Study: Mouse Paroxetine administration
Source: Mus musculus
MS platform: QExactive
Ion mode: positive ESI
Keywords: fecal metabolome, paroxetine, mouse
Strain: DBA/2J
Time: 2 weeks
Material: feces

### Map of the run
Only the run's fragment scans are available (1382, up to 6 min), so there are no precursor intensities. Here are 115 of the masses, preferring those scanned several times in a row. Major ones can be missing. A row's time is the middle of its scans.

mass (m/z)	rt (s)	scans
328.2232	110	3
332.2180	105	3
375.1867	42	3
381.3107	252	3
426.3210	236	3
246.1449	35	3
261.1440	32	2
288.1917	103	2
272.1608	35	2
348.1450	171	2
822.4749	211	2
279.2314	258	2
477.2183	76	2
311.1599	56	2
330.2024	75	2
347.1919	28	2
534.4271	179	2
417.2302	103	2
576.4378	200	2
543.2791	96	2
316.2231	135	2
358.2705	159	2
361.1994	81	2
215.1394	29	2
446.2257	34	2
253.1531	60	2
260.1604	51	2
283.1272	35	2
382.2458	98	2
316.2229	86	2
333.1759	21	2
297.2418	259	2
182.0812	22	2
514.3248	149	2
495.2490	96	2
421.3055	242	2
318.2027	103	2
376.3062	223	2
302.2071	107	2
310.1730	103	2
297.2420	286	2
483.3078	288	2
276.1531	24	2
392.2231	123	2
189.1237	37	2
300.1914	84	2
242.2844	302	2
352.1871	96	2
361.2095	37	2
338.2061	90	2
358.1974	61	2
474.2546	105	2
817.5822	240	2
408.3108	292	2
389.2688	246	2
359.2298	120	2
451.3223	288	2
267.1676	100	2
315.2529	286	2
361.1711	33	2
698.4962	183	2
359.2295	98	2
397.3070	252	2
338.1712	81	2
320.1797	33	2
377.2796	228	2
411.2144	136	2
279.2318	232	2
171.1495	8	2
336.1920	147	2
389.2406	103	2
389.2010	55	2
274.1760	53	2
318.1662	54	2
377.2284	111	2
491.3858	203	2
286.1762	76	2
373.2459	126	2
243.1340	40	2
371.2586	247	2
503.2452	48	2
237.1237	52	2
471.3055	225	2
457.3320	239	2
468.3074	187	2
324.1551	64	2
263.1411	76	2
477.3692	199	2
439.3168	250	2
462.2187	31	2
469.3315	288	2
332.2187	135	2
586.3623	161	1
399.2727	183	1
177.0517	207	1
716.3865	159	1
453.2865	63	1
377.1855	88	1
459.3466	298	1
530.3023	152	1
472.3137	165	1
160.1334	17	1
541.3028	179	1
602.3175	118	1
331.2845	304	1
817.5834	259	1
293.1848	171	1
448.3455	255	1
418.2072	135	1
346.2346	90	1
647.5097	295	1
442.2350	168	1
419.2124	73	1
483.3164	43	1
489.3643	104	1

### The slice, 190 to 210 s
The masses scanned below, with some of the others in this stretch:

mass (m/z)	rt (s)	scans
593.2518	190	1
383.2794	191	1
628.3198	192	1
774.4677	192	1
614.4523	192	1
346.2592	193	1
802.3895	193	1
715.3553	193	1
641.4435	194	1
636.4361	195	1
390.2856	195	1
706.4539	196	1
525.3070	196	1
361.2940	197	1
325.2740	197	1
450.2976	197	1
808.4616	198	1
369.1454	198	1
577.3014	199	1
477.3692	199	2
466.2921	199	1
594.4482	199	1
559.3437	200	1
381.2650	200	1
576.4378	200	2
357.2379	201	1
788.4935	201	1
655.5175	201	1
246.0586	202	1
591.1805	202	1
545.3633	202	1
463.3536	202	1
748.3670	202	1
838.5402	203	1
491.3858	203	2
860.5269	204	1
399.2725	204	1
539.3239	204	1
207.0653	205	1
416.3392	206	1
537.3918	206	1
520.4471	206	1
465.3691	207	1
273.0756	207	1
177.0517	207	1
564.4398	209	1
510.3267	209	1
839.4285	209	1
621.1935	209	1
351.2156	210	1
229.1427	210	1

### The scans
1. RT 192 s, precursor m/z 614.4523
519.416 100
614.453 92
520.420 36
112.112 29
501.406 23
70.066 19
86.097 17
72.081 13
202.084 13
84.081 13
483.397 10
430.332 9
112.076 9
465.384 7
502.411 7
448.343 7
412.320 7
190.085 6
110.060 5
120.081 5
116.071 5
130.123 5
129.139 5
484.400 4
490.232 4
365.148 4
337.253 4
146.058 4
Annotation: Best ion formula, uncertain: C36H60N3O5+.
Assigned peaks:
- 70.066 C4H8N+
- 72.081 C4H10N+
- 84.081 C5H10N+
- 86.097 C5H12N+
- 110.060 C6H8NO+
- 112.076 C6H10NO+
- 112.112 C7H14N+
- 116.071 C5H10NO2+
- 129.139 C7H17N2+
- 130.123 C7H16NO+
- 412.320 C27H42NO2+
- 430.332 C27H44NO3+
- 448.343 C27H46NO4+
- 465.384 C31H49N2O+
- 483.397 C31H51N2O2+
- 501.406 C31H53N2O3+
- 519.416 C31H55N2O4+
- 614.453 C36H60N3O5+ precursor

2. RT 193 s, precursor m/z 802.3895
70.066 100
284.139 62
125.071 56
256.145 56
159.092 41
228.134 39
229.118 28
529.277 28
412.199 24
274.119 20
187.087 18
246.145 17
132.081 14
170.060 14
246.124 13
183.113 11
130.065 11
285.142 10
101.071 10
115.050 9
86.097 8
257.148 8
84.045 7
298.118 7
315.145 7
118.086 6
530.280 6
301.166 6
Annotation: C40H52N9O9+; most likely C40H51N9O9 as [M+H]+. No structure assigned.
Assigned peaks:
- 70.066 C4H8N+
- 84.045 C4H6NO+
- 86.097 C5H12N+
- 101.071 C4H9N2O+
- 115.050 C4H7N2O2+
- 118.086 C5H12NO2+
- 125.071 C6H9N2O+
- 130.065 C9H8N+
- 132.081 C9H10N+
- 159.092 C10H11N2+
- 170.060 C11H8NO+
- 183.113 C9H15N2O2+
- 187.087 C11H11N2O+
- 228.134 C10H18N3O3+
- 229.118 C10H17N2O4+
- 246.124 C13H16N3O2+
- 256.145 C15H18N3O+
- 274.119 C14H16N3O3+
- 284.139 C16H18N3O2+
- 298.118 C16H16N3O3+
Chance of each structure for C40H51N9O9 [M+H]+:
- 12% CC(C)C(NC(=O)C(CCC(N)=O)NC(=O)C(Cc1c[nH]c2ccccc12)NC(=O)C1CCCN1C(=O)C(Cc1c[nH]c2ccccc12)NC(=O)C(N)CO)C(=O)O (in silico)
- 88% not listed

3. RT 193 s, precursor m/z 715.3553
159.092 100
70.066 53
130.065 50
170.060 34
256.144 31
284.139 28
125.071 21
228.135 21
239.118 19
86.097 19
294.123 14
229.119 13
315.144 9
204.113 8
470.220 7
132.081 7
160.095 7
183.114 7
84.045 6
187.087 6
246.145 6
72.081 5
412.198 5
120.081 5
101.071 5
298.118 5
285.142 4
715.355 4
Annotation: C37H47N8O7+; most likely C37H46N8O7 as [M+H]+. No structure assigned.
Assigned peaks:
- 70.066 C4H8N+
- 72.081 C4H10N+
- 84.045 C4H6NO+
- 86.097 C5H12N+
- 101.071 C4H9N2O+
- 125.071 C6H9N2O+
- 130.065 C9H8N+
- 132.081 C9H10N+
- 159.092 C10H11N2+
- 170.060 C11H8NO+
- 183.114 C9H15N2O2+
- 187.087 C11H11N2O+
- 204.113 C11H14N3O+
- 228.135 C10H18N3O3+
- 239.118 C15H15N2O+
- 246.145 C10H20N3O4+
- 256.144 C15H18N3O+
- 284.139 C16H18N3O2+
- 294.123 C17H16N3O2+
- 315.144 C15H23O7+
- 412.198 C21H26N5O4+
- 715.355 C37H47N8O7+ precursor

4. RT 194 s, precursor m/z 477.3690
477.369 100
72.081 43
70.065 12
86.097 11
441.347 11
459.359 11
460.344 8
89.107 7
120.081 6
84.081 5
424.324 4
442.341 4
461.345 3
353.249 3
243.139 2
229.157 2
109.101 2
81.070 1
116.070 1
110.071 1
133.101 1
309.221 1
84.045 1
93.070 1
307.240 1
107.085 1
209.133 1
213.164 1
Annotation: C28H49N2O4+; most likely C28H48N2O4 as [M+H]+. No structure assigned.
Assigned peaks:
- 70.065 C4H8N+
- 72.081 C4H10N+
- 84.081 C5H10N+
- 86.097 C5H12N+
- 89.107 C4H13N2+
- 441.347 C28H45N2O2+
- 459.359 C28H47N2O3+
- 460.344 C28H46NO4+
- 477.369 C28H49N2O4+ precursor
Chance of each structure for C28H48N2O4 [M+H]+:
- 15% CC(CCC(=O)NCCCCN)C1CCC2C3C(=O)C(O)C4CC(O)CCC4(C)C3CCC12C (in silico)
- 5% CC(CCC(=O)NCCCCN)C1CCC2C3C(O)CC4CC(=O)CCC4(C)C3CC(O)C12C (in silico)
- 80% not listed

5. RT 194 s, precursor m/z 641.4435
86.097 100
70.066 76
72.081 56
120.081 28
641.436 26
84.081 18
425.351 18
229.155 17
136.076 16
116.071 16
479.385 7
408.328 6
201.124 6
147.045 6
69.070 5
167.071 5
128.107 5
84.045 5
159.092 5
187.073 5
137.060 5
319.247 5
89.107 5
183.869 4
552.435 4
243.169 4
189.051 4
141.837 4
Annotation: Low-mass fragments fit 159.092 C10H11N2+, 136.076 C8H10NO+, 116.071 C5H10NO2+, 86.097 C5H12N+, 84.081 C5H10N+, 84.045 C4H6NO+, 72.081 C4H10N+, 70.066 C4H8N+, 69.070 C5H9+. Often a marker: 136.076 (tyrosine immonium), 86.097 (leucine or isoleucine immonium), 84.081 (lysine or pipecolate immonium); isomers are possible.

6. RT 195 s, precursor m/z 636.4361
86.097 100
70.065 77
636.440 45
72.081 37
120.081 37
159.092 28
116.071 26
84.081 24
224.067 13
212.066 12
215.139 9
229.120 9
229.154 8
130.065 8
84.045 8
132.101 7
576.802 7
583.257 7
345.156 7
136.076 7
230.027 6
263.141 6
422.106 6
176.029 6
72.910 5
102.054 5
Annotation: Low-mass fragments fit 159.092 C10H11N2+, 136.076 C8H10NO+, 130.065 C9H8N+, 116.071 C5H10NO2+, 102.054 C4H8NO2+, 86.097 C5H12N+, 84.081 C5H10N+, 84.045 C4H6NO+, 72.081 C4H10N+, 70.065 C4H8N+. Often a marker: 159.092 (tryptophan immonium), 86.097 (leucine or isoleucine immonium), 84.081 (lysine or pipecolate immonium); isomers are possible.

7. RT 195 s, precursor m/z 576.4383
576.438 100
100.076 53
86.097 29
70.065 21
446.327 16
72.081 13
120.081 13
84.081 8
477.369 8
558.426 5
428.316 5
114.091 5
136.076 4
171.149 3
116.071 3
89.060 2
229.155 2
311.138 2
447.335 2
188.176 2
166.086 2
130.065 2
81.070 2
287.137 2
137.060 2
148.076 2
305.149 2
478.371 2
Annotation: Best ion formula, uncertain: C33H58N3O5+.
Assigned peaks:
- 70.065 C4H8N+
- 72.081 C4H10N+
- 84.081 C5H10N+
- 86.097 C5H12N+
- 100.076 C5H10NO+
- 114.091 C6H12NO+
- 116.071 C5H10NO2+
- 136.076 C8H10NO+
- 171.149 C9H19N2O+
- 188.176 C9H22N3O+
- 229.155 C11H21N2O3+
- 311.138 C18H19N2O3+
- 428.316 C27H42NO3+
- 446.327 C27H44NO4+
- 477.369 C28H49N2O4+
- 558.426 C33H56N3O4+
- 576.438 C33H58N3O5+ precursor
Chance of each structure for C33H57N3O5 [M+H]+:
- 12% CC(=O)NCCCCNCCCNC(=O)CCC(C)C1CCC2C3C(O)CC4CC(O)CCC4(C)C3CC(=O)C12C (in silico)
- 88% not listed

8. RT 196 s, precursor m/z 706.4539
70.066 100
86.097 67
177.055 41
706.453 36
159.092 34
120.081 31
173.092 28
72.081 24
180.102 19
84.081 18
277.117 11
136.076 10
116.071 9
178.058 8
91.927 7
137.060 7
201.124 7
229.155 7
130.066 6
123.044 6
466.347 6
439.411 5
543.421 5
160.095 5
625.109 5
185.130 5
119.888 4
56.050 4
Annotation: Low-mass fragments fit 173.092 C7H13N2O3+, 159.092 C10H11N2+, 130.066 C9H8N+, 116.071 C5H10NO2+, 86.097 C5H12N+, 84.081 C5H10N+, 72.081 C4H10N+, 70.066 C4H8N+. Often a marker: 159.092 (tryptophan immonium), 86.097 (leucine or isoleucine immonium), 84.081 (lysine or pipecolate immonium); isomers are possible.

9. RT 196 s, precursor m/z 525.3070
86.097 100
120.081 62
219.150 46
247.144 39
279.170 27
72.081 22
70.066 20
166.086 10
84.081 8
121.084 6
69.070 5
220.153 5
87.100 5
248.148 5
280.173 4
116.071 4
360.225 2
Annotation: Composition C29H41N4O5+; not identified further.
Assigned peaks:
- 69.070 C5H9+
- 70.066 C4H8N+
- 72.081 C4H10N+
- 84.081 C5H10N+
- 86.097 C5H12N+
- 166.086 C9H12NO2+
- 219.150 C13H19N2O+
- 247.144 C14H19N2O2+
- 279.170 C15H23N2O3+

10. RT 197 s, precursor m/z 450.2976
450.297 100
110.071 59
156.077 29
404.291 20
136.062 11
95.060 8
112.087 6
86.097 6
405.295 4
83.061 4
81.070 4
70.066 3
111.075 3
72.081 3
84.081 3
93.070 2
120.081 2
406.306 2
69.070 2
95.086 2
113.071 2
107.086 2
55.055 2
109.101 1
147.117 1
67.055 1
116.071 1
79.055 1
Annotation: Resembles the [M+H]+ spectrum of FA 18:2 amide of histidine (m/z 418.3064); the precursor differs by +O2. (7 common, 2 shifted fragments) Likely C24H39N3O5, observed as [M+H]+. The scaffold is a hypothesis.
Assigned peaks:
- 81.070 C6H9+
- 83.061 C4H7N2+
- 95.060 C5H7N2+
- 95.086 C7H11+
- 110.071 C5H8N3+
- 112.087 C5H10N3+
- 156.077 C6H10N3O2+
- 404.291 C23H38N3O3+
- 450.297 C24H40N3O5+ precursor

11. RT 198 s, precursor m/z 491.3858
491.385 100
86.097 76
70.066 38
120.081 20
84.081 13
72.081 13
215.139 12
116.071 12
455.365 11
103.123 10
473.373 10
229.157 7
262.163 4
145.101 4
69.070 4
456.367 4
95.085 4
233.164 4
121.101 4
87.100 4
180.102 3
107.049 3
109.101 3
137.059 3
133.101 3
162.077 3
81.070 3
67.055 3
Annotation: Best ion formula, uncertain: C29H51N2O4+.
Assigned peaks:
- 69.070 C5H9+
- 70.066 C4H8N+
- 72.081 C4H10N+
- 84.081 C5H10N+
- 86.097 C5H12N+
- 95.085 C7H11+
- 103.123 C5H15N2+
- 107.049 C7H7O+
- 116.071 C5H10NO2+
- 121.101 C9H13+
- 145.101 C11H13+
- 180.102 C10H14NO2+
- 215.139 C10H19N2O3+
- 233.164 C14H21N2O+
- 455.365 C29H47N2O2+
- 473.373 C29H49N2O3+
- 491.385 C29H51N2O4+ precursor

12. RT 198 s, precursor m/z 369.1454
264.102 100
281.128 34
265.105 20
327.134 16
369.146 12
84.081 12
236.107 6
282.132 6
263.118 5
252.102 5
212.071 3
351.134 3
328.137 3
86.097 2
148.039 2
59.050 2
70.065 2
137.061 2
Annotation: C20H21N2O5+; most likely C20H20N2O5 as [M+H]+. No structure assigned.
Assigned peaks:
- 84.081 C5H10N+
- 236.107 C16H14NO+
- 252.102 C16H14NO2+
- 263.118 C17H15N2O+
- 264.102 C17H14NO2+
- 281.128 C17H17N2O2+
- 327.134 C18H19N2O4+
- 369.146 C20H21N2O5+ precursor
Chance of each structure for C20H20N2O5 [M+H]+:
- 15% CC(=O)NC(CCCCN1C(=O)c2cccc3cccc(c23)C1=O)C(=O)O (in silico)
- 85% not listed

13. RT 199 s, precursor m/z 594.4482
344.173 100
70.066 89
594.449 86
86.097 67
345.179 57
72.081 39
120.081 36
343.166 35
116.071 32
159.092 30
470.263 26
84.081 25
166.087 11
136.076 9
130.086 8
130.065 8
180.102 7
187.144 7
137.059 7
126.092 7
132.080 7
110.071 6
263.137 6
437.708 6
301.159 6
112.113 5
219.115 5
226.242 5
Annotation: Low-mass fragments fit 159.092 C10H11N2+, 136.076 C8H10NO+, 132.080 C9H10N+, 130.065 C9H8N+, 126.092 C7H12NO+, 116.071 C5H10NO2+, 112.113 C7H14N+, 110.071 C5H8N3+, 86.097 C5H12N+, 84.081 C5H10N+, 72.081 C4H10N+, 70.066 C4H8N+. Often a marker: 159.092 (tryptophan immonium), 86.097 (leucine or isoleucine immonium), 84.081 (lysine or pipecolate immonium); isomers are possible.

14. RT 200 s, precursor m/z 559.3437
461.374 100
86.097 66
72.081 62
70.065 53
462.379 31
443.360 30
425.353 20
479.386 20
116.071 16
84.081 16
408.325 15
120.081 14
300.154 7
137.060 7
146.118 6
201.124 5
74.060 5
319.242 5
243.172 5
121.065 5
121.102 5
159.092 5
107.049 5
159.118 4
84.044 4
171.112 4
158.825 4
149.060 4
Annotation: Neutral losses: SO3 to 479.386. Low-mass fragments fit 146.118 C7H16NO2+, 116.071 C5H10NO2+, 86.097 C5H12N+, 84.081 C5H10N+, 74.060 C3H8NO+, 72.081 C4H10N+, 70.065 C4H8N+. Often a marker: 86.097 (leucine or isoleucine immonium), 84.081 (lysine or pipecolate immonium), 70.065 (proline immonium); isomers are possible.

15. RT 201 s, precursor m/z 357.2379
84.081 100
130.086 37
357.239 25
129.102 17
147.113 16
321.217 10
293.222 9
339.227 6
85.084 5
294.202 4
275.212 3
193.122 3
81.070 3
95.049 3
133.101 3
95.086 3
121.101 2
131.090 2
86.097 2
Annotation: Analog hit: FA 11:1 amide of lysine | [M+H]+ | delta +43.9898 | +CO2. 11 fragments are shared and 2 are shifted. So [M+H]+ of C18H32N2O5. Most simply a carboxyl group added, position undetermined. The link is tentative.
Assigned peaks:
- 81.070 C6H9+
- 84.081 C5H10N+
- 95.086 C7H11+
- 121.101 C9H13+
- 129.102 C6H13N2O+
- 130.086 C6H12NO2+
- 147.113 C6H15N2O2+
- 193.122 C12H17O2+
- 357.239 C18H33N2O5+ precursor

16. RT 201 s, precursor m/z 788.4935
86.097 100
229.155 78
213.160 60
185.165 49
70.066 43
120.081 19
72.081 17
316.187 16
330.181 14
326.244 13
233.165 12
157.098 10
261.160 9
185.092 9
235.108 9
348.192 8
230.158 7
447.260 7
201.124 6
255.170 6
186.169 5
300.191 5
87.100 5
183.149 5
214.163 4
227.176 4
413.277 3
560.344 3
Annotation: C40H66N7O9+; most likely C40H65N7O9 as [M+H]+. No structure assigned.
Assigned peaks:
- 70.066 C4H8N+
- 72.081 C4H10N+
- 86.097 C5H12N+
- 157.098 C7H13N2O2+
- 183.149 C10H19N2O+
- 185.092 C8H13N2O3+
- 185.165 C10H21N2O+
- 201.124 C9H17N2O3+
- 213.160 C11H21N2O2+
- 229.155 C11H21N2O3+
- 233.165 C14H21N2O+
- 235.108 C12H15N2O3+
- 255.170 C13H23N2O3+
- 261.160 C15H21N2O2+
- 300.191 C14H26N3O4+
- 326.244 C17H32N3O3+
- 330.181 C18H24N3O3+

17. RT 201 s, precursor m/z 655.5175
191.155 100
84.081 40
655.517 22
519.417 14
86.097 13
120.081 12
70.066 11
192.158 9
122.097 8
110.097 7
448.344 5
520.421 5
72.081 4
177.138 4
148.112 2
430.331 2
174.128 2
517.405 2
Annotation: Low-mass fragments fit 122.097 C8H12N+, 110.097 C7H12N+, 86.097 C5H12N+, 84.081 C5H10N+, 70.066 C4H8N+. Often a marker: 84.081 (lysine or pipecolate immonium); isomers are possible.

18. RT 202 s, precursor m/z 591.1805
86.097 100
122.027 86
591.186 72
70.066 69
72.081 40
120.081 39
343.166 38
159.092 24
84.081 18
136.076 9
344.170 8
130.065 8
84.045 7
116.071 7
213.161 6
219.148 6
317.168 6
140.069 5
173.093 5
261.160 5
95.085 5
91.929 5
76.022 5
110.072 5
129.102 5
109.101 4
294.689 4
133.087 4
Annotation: Low-mass fragments fit 159.092 C10H11N2+, 136.076 C8H10NO+, 130.065 C9H8N+, 116.071 C5H10NO2+, 86.097 C5H12N+, 84.081 C5H10N+, 84.045 C4H6NO+, 72.081 C4H10N+, 70.066 C4H8N+. Often a marker: 159.092 (tryptophan immonium), 86.097 (leucine or isoleucine immonium), 84.081 (lysine or pipecolate immonium); isomers are possible.

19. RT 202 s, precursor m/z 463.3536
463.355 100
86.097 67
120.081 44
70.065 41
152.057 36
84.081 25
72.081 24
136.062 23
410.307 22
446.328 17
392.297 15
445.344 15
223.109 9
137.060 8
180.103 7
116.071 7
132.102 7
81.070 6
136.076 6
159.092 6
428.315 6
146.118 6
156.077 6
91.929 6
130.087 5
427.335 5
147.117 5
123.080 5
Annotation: Formula only (level 4): C27H46N2O4, [M+H]+.
Assigned peaks:
- 70.065 C4H8N+
- 72.081 C4H10N+
- 81.070 C6H9+
- 84.081 C5H10N+
- 86.097 C5H12N+
- 116.071 C5H10NO2+
- 123.080 C8H11O+
- 130.087 C6H12NO2+
- 132.102 C6H14NO2+
- 136.076 C8H10NO+
- 137.060 C8H9O2+
- 146.118 C7H16NO2+
- 147.117 C11H15+
- 159.092 C10H11N2+
- 180.103 C10H14NO2+
- 223.109 C11H15N2O3+
- 410.307 C27H40NO2+
- 428.315 C27H42NO3+
- 445.344 C27H45N2O3+
- 446.328 C27H44NO4+
- 463.355 C27H47N2O4+ precursor

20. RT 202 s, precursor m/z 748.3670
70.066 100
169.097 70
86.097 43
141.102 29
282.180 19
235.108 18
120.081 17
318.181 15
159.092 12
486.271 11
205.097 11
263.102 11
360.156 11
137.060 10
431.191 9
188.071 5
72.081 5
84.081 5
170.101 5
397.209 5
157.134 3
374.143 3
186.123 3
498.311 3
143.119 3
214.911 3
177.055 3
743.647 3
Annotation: C38H50N7O9+; most likely C38H49N7O9 as [M+H]+. No structure assigned. Class: Polypeptides.
Assigned peaks:
- 70.066 C4H8N+
- 72.081 C4H10N+
- 84.081 C5H10N+
- 86.097 C5H12N+
- 137.060 C8H9O2+
- 141.102 C7H13N2O+
- 159.092 C10H11N2+
- 169.097 C8H13N2O2+
- 188.071 C11H10NO2+
- 205.097 C11H13N2O2+
- 235.108 C12H15N2O3+
- 263.102 C13H15N2O4+
- 318.181 C17H24N3O3+
- 397.209 C18H29N4O6+
Chance of each structure for C38H49N7O9 [M+H]+:
- 13% CC(C)CC(NC(=O)C(C)NC(=O)C1CCCN1C(=O)C(Cc1ccccc1)NC(=O)C(N)CC(=O)O)C(=O)NC(Cc1c[nH]c2ccccc12)C(=O)O (in silico)
- 87% not listed

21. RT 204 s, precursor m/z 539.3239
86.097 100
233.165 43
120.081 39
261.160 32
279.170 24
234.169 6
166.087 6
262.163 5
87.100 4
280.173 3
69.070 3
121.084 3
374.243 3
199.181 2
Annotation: Composition C30H43N4O5+; not identified further.
Assigned peaks:
- 86.097 C5H12N+
- 166.087 C9H12NO2+
- 233.165 C14H21N2O+
- 261.160 C15H21N2O2+
- 279.170 C15H23N2O3+

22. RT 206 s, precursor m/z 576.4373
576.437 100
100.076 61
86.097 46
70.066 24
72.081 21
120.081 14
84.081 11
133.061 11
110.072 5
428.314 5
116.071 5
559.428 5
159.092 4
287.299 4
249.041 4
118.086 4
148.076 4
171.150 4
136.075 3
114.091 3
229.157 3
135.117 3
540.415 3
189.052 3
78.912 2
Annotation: Best ion formula, uncertain: C33H58N3O5+.
Assigned peaks:
- 70.066 C4H8N+
- 72.081 C4H10N+
- 84.081 C5H10N+
- 86.097 C5H12N+
- 100.076 C5H10NO+
- 110.072 C5H8N3+
- 114.091 C6H12NO+
- 116.071 C5H10NO2+
- 118.086 C5H12NO2+
- 133.061 C4H9N2O3+
- 135.117 C10H15+
- 136.075 C8H10NO+
- 148.076 C9H10NO+
- 159.092 C10H11N2+
- 171.150 C9H19N2O+
- 540.415 C33H54N3O3+
- 576.437 C33H58N3O5+ precursor
Chance of each structure for C33H57N3O5 [M+H]+:
- 12% CC(=O)NCCCCNCCCNC(=O)CCC(C)C1CCC2C3C(O)CC4CC(O)CCC4(C)C3CC(=O)C12C (in silico)
- 88% not listed

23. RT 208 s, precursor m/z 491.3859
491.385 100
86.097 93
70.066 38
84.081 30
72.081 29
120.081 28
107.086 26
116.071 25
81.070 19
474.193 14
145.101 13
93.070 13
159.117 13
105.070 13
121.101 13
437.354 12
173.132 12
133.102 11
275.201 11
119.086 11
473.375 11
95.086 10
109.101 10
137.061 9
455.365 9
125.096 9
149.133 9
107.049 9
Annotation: Neutral losses: H2O to 473.375, 3 H2O to 437.354. Tentative formulas, best first: C29H51N2O4+, score 0.84. Top candidate: [M+H]+ of C29H50N2O4. Under C29H51N2O4+: assigned ions: 473.375 C29H49N2O3+, 455.365 C29H47N2O2+, 437.354 C29H45N2O+, 275.201 C18H27O2+, 173.132 C13H17+, 159.117 C12H15+, 149.133 C11H17+, 145.101 C11H13+, 137.061 C8H9O2+, 133.102 C10H13+, 125.096 C8H13O+, 121.101 C9H13+, 119.086 C9H11+, 116.071 C5H10NO2+, 109.101 C8H13+, 107.086 C8H11+, 107.049 C7H7O+, 105.070 C8H9+, 95.086 C7H11+, 93.070 C7H9+, 86.097 C5H12N+, 84.081 C5H10N+, 81.070 C6H9+, 72.081 C4H10N+, 70.066 C4H8N+. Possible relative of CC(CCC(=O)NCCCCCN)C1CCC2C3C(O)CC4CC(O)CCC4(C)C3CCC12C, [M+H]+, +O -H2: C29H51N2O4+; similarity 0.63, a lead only.

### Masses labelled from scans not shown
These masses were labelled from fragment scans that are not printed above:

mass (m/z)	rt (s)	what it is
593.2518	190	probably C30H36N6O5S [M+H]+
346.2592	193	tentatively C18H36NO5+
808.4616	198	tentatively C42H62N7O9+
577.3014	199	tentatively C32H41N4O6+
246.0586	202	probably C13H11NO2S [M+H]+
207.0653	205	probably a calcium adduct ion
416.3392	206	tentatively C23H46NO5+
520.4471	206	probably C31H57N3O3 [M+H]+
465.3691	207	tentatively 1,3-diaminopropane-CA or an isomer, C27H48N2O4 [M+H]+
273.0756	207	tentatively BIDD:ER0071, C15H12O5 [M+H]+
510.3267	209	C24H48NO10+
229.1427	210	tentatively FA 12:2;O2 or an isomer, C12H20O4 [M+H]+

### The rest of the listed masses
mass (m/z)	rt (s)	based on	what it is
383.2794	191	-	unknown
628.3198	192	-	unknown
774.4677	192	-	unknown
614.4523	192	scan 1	tentatively C36H60N3O5+
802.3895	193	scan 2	probably C40H51N9O9 [M+H]+
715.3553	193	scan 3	probably C37H46N8O7 [M+H]+
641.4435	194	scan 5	unknown
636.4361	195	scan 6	unknown
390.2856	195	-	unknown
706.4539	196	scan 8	unknown
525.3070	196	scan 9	C29H41N4O5+
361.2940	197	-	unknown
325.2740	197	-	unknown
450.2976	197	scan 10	probably C24H39N3O5 [M+H]+
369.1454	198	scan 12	probably C20H20N2O5 [M+H]+
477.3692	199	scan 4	probably C28H48N2O4 [M+H]+
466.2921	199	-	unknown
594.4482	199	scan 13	unknown
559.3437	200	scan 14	unknown
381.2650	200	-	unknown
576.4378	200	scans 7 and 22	tentatively C33H58N3O5+
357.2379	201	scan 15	probably C18H32N2O5 [M+H]+
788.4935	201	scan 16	probably C40H65N7O9 [M+H]+
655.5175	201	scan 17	unknown
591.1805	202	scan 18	unknown
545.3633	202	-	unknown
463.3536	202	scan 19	probably C27H46N2O4 [M+H]+
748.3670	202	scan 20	probably C38H49N7O9 [M+H]+
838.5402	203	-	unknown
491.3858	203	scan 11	tentatively C29H51N2O4+
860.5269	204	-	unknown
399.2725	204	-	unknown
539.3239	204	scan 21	C30H43N4O5+
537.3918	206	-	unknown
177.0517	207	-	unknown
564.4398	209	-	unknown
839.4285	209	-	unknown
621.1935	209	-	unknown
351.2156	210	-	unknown